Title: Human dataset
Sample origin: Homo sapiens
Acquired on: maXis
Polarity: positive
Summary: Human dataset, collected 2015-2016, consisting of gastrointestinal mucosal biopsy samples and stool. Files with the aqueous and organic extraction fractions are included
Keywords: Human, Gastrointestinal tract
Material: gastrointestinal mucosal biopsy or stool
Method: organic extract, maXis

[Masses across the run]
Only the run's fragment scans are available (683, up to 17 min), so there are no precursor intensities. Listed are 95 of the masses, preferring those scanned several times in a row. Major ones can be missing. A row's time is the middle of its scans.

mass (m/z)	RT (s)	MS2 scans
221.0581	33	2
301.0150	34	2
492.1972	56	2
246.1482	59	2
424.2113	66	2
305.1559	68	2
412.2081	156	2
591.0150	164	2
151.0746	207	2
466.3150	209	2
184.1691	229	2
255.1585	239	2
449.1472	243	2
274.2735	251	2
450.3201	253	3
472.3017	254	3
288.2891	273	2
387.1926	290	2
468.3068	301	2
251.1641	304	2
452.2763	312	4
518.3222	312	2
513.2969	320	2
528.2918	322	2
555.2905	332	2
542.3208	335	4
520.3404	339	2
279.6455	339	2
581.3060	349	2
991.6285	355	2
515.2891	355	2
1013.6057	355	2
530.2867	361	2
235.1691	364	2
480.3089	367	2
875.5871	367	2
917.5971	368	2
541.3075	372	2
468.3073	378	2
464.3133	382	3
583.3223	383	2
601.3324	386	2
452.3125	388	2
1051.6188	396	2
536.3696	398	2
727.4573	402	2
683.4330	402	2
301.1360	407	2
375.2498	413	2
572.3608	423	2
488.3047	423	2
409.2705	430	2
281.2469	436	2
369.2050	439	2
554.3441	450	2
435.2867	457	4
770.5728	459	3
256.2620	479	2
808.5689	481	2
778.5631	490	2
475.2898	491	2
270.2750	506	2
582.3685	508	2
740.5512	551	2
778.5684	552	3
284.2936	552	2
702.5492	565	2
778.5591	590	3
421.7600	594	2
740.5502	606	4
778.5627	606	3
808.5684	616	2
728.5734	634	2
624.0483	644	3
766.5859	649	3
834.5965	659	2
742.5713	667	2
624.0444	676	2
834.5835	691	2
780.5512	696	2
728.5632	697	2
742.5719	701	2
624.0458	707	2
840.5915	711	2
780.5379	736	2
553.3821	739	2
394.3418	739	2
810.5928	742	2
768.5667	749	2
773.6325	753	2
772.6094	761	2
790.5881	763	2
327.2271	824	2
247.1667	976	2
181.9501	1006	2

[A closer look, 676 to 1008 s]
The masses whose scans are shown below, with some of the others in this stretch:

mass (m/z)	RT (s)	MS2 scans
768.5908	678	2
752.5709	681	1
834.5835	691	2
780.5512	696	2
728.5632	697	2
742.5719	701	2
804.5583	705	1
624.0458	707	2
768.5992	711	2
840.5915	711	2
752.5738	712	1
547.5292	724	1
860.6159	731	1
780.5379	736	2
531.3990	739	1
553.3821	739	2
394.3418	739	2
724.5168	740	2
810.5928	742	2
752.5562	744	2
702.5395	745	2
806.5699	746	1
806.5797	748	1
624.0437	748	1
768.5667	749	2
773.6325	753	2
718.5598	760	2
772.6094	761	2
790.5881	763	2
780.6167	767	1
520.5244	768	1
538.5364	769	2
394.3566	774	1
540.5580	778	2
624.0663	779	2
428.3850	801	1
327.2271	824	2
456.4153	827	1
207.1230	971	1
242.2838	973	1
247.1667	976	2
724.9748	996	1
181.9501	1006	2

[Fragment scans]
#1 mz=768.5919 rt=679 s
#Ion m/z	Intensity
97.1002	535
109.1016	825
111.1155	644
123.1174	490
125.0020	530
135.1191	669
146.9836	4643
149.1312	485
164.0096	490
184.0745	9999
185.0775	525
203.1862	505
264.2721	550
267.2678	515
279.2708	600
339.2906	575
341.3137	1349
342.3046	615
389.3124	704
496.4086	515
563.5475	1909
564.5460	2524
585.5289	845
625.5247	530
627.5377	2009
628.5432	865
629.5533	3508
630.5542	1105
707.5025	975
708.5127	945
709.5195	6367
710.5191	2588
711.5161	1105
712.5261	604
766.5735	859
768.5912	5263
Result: Losses from the precursor: C3H9N to 709.5195. Fragments with one fitting formula: 111.1155 C8H15+, 109.1016 C8H13+, 97.1002 C7H13+.

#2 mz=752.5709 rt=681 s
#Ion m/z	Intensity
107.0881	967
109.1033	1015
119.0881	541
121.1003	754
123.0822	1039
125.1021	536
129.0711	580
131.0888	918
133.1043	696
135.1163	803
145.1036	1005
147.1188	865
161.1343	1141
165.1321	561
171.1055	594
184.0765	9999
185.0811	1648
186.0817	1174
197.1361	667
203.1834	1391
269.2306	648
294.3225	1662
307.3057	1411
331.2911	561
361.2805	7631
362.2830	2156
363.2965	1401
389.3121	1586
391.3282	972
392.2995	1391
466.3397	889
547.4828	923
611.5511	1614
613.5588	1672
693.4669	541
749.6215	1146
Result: Losses from the precursor: C2H8NO4P to 611.5511. Fragments with one fitting formula: 135.1163 C10H15+, 121.1003 C9H13+.

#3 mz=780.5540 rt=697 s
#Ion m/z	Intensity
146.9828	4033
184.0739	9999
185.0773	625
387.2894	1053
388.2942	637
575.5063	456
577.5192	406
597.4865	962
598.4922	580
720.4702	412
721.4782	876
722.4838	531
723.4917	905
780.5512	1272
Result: Fragments: 597.4865 C39H65O4+, 146.9828 C4H4O4P+. Tentative composition C42H80NNaO8P+. Likely class: Glycerophospholipids.

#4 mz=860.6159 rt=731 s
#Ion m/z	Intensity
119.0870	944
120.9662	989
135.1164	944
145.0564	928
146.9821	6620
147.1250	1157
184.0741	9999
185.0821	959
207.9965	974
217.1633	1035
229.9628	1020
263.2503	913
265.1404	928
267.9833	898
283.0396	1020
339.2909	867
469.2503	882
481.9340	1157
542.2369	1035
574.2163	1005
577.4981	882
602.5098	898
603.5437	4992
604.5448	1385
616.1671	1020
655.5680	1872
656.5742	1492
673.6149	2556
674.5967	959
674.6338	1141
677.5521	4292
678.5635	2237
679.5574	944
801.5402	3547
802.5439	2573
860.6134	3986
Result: Losses from the precursor: C3H9N to 801.5402. Fragments: 801.5402 C47H78O8P+, 602.5098 C38H68NO4+, 265.1404 C15H21O4+, 135.1164 C10H15+. A weak lead: PC 42:7, C50H86NO8P, [M+H]+.

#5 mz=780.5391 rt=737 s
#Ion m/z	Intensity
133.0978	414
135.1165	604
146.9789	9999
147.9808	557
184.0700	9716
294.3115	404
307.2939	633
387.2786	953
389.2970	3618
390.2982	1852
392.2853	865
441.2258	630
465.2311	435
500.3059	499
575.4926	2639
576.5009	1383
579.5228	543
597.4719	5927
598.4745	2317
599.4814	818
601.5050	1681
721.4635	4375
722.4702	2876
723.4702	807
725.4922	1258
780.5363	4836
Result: Losses from the precursor: C3H9N to 721.4635. Fragments with one fitting formula: 135.1165 C10H15+.

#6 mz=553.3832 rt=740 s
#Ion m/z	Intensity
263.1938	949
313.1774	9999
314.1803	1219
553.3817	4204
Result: Tentative composition C30H58NaO5S+.
Structure candidates for C30H58O5S [M+Na]+, most likely first:
- Didodecyl 3,3'-sulphinylbispropionate, CCCCCCCCCCCCOC(=O)CC[S+]([O-])CCC(=O)OCCCCCCCCCCCC (37%)
- other (63%)

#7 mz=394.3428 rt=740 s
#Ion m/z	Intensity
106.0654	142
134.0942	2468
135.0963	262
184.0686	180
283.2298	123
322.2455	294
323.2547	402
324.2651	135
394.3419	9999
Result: Tentative composition C28H44N+. This scan alone may not settle the call.

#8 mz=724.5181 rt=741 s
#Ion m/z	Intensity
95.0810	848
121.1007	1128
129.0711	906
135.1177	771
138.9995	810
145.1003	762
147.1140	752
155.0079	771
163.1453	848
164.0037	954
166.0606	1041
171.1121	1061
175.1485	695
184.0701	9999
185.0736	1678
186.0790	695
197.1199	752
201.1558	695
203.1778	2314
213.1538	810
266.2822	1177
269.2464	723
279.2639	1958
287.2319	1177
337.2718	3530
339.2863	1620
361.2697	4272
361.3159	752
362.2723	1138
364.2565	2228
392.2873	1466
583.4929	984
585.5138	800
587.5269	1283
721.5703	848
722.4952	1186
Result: Tentative composition C39H76NNaO7P+. Another ion of the same compound would help confirm this.

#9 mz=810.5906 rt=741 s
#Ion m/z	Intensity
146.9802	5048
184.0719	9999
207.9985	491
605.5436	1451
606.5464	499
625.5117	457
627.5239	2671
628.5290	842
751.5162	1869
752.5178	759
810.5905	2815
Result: Assigned ions: 751.5162 C41H77NaO8P+, 146.9802 C2H5NaO4P+. Ion formula C44H86NNaO8P+; adduct and structure open.

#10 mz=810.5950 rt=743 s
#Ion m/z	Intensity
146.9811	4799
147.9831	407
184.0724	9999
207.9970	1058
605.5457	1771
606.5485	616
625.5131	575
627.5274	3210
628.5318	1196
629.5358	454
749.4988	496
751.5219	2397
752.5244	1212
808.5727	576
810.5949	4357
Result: Losses from the precursor: C3H9N to 751.5219. A weak lead: PC 38:4, C46H84NO8P, [M+H]+. This scan alone may not settle the call.

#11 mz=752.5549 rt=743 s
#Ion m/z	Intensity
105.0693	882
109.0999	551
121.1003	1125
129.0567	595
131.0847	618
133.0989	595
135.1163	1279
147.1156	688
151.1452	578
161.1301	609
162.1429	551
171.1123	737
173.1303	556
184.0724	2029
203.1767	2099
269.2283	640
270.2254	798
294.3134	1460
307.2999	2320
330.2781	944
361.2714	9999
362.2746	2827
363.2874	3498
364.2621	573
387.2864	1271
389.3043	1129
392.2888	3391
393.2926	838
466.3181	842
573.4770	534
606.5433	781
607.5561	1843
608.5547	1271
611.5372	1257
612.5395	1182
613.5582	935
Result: Ion formula C43H79NO7P+; adduct and structure open. Likely class: Glycerophospholipids.

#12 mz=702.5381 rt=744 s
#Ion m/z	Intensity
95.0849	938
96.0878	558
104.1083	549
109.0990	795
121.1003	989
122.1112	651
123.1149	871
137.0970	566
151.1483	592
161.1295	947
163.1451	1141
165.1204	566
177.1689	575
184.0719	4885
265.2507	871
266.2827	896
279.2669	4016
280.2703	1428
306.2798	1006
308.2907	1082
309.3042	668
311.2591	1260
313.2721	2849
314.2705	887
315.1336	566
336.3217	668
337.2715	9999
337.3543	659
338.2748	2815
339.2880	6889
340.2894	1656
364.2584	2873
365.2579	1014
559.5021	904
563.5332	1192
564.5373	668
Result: Assigned ions: 563.5332 C37H71O3+, 364.2584 C18H39NO4P+, 339.2880 C21H39O3+, 337.2715 C21H37O3+, 313.2721 C19H37O3+, 279.2669 C19H35O+. Ion formula C39H77NO7P+; adduct and structure open.

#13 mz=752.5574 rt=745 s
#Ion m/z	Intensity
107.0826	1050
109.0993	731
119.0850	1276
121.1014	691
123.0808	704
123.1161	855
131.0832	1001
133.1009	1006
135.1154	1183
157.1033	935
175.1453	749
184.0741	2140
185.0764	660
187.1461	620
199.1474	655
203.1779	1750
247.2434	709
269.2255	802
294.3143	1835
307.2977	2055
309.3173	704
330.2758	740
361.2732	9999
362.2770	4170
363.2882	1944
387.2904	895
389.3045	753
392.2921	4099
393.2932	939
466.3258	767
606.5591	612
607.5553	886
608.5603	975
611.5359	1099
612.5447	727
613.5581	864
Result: Fragment formulas: 363.2882 C23H39O3+, 361.2732 C23H37O3+, 307.2977 C21H39O+, 294.3143 C20H40N+. Ion formula C43H79NO7P+; adduct and structure open.

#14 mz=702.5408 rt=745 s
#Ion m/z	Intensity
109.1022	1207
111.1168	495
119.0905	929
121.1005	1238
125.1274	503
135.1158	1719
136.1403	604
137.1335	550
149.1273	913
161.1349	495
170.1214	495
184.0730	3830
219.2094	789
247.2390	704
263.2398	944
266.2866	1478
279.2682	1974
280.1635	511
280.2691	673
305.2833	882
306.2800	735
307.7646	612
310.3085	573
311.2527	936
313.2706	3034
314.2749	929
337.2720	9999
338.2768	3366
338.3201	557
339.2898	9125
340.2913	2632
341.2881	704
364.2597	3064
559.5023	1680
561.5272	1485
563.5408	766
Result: Peaks explained: 559.5023 C37H67O3+, 337.2720 C21H37O3+, 313.2706 C19H37O3+, 279.2682 C19H35O+, 135.1158 C10H15+, 121.1005 C9H13+. Ion formula C39H77NO7P+; adduct and structure open.

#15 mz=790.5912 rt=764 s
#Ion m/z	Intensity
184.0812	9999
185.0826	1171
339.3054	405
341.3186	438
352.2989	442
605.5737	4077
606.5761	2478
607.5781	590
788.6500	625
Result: [M+H]+ of PS O-37:1, C43H84NO9P.

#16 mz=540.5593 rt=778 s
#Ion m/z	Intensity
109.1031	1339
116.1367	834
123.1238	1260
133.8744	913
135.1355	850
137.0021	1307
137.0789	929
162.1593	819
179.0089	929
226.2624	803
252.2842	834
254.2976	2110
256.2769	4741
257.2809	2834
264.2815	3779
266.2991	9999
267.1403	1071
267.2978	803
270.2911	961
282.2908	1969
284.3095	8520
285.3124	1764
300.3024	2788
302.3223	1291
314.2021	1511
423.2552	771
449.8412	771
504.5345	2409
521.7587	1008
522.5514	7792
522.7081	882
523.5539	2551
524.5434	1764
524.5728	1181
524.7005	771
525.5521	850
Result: Losses from the precursor: 2 H2O to 504.5345. Fragments with one fitting formula: 162.1593 C7H20N3O+.

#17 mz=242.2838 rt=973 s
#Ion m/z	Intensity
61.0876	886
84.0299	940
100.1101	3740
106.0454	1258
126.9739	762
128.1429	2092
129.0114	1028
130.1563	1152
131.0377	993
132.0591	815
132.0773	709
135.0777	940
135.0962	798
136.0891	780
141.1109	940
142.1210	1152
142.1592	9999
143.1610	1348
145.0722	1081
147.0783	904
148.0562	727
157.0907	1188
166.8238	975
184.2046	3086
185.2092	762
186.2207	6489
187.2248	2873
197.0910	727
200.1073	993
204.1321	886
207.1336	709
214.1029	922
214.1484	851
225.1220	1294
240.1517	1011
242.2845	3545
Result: Fragments: 186.2207 C12H28N+, 184.2046 C12H26N+, 142.1592 C9H20N+, 128.1429 C8H18N+. Ion formula C16H36N+; adduct and structure open.

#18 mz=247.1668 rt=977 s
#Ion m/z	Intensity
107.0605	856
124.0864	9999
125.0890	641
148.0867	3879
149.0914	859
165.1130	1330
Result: Assigned ions: 148.0867 C8H10N3+, 124.0864 C6H10N3+. Tentative composition C12H19N6+.

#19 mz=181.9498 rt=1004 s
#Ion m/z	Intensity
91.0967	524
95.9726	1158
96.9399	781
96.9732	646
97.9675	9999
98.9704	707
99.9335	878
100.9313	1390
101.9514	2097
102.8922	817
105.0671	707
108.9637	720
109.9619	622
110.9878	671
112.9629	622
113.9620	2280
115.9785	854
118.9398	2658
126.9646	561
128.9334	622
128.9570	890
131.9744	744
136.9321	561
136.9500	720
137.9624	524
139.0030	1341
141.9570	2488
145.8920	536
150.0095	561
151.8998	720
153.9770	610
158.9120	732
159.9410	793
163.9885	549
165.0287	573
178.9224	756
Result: Likely inorganic or metal-containing ion. This scan alone may not settle the call.

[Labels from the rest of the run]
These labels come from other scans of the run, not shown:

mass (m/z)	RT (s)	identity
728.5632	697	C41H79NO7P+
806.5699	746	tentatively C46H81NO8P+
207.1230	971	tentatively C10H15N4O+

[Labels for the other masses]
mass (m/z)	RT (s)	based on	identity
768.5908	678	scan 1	unassigned
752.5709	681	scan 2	unassigned
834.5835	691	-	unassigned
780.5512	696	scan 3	tentatively C42H80NNaO8P+
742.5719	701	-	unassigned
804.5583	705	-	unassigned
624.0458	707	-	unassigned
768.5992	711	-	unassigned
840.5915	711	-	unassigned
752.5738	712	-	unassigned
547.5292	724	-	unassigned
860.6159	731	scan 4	tentatively PC 42:7, C50H86NO8P [M+H]+
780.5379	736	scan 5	unassigned
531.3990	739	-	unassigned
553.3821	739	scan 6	tentatively C30H58NaO5S+
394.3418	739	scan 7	tentatively C28H44N+
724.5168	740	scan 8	tentatively C39H76NNaO7P+
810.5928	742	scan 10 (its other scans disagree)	tentatively PC 38:4, C46H84NO8P [M+H]+
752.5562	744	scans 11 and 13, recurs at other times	C43H79NO7P+ (perhaps background, or a peak's tail)
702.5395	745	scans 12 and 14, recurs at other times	C39H77NO7P+ (perhaps background, or a peak's tail)
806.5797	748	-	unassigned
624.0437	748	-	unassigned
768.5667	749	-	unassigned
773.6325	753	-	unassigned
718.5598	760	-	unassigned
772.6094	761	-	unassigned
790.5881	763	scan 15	PS O-37:1, C43H84NO9P [M+H]+
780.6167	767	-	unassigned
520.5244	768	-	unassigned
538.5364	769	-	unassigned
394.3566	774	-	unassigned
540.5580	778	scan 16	unassigned
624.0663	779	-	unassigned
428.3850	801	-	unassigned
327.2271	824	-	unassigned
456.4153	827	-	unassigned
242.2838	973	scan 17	C16H36N+
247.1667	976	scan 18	tentatively C12H19N6+
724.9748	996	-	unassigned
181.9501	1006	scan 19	probably an inorganic or metal-containing ion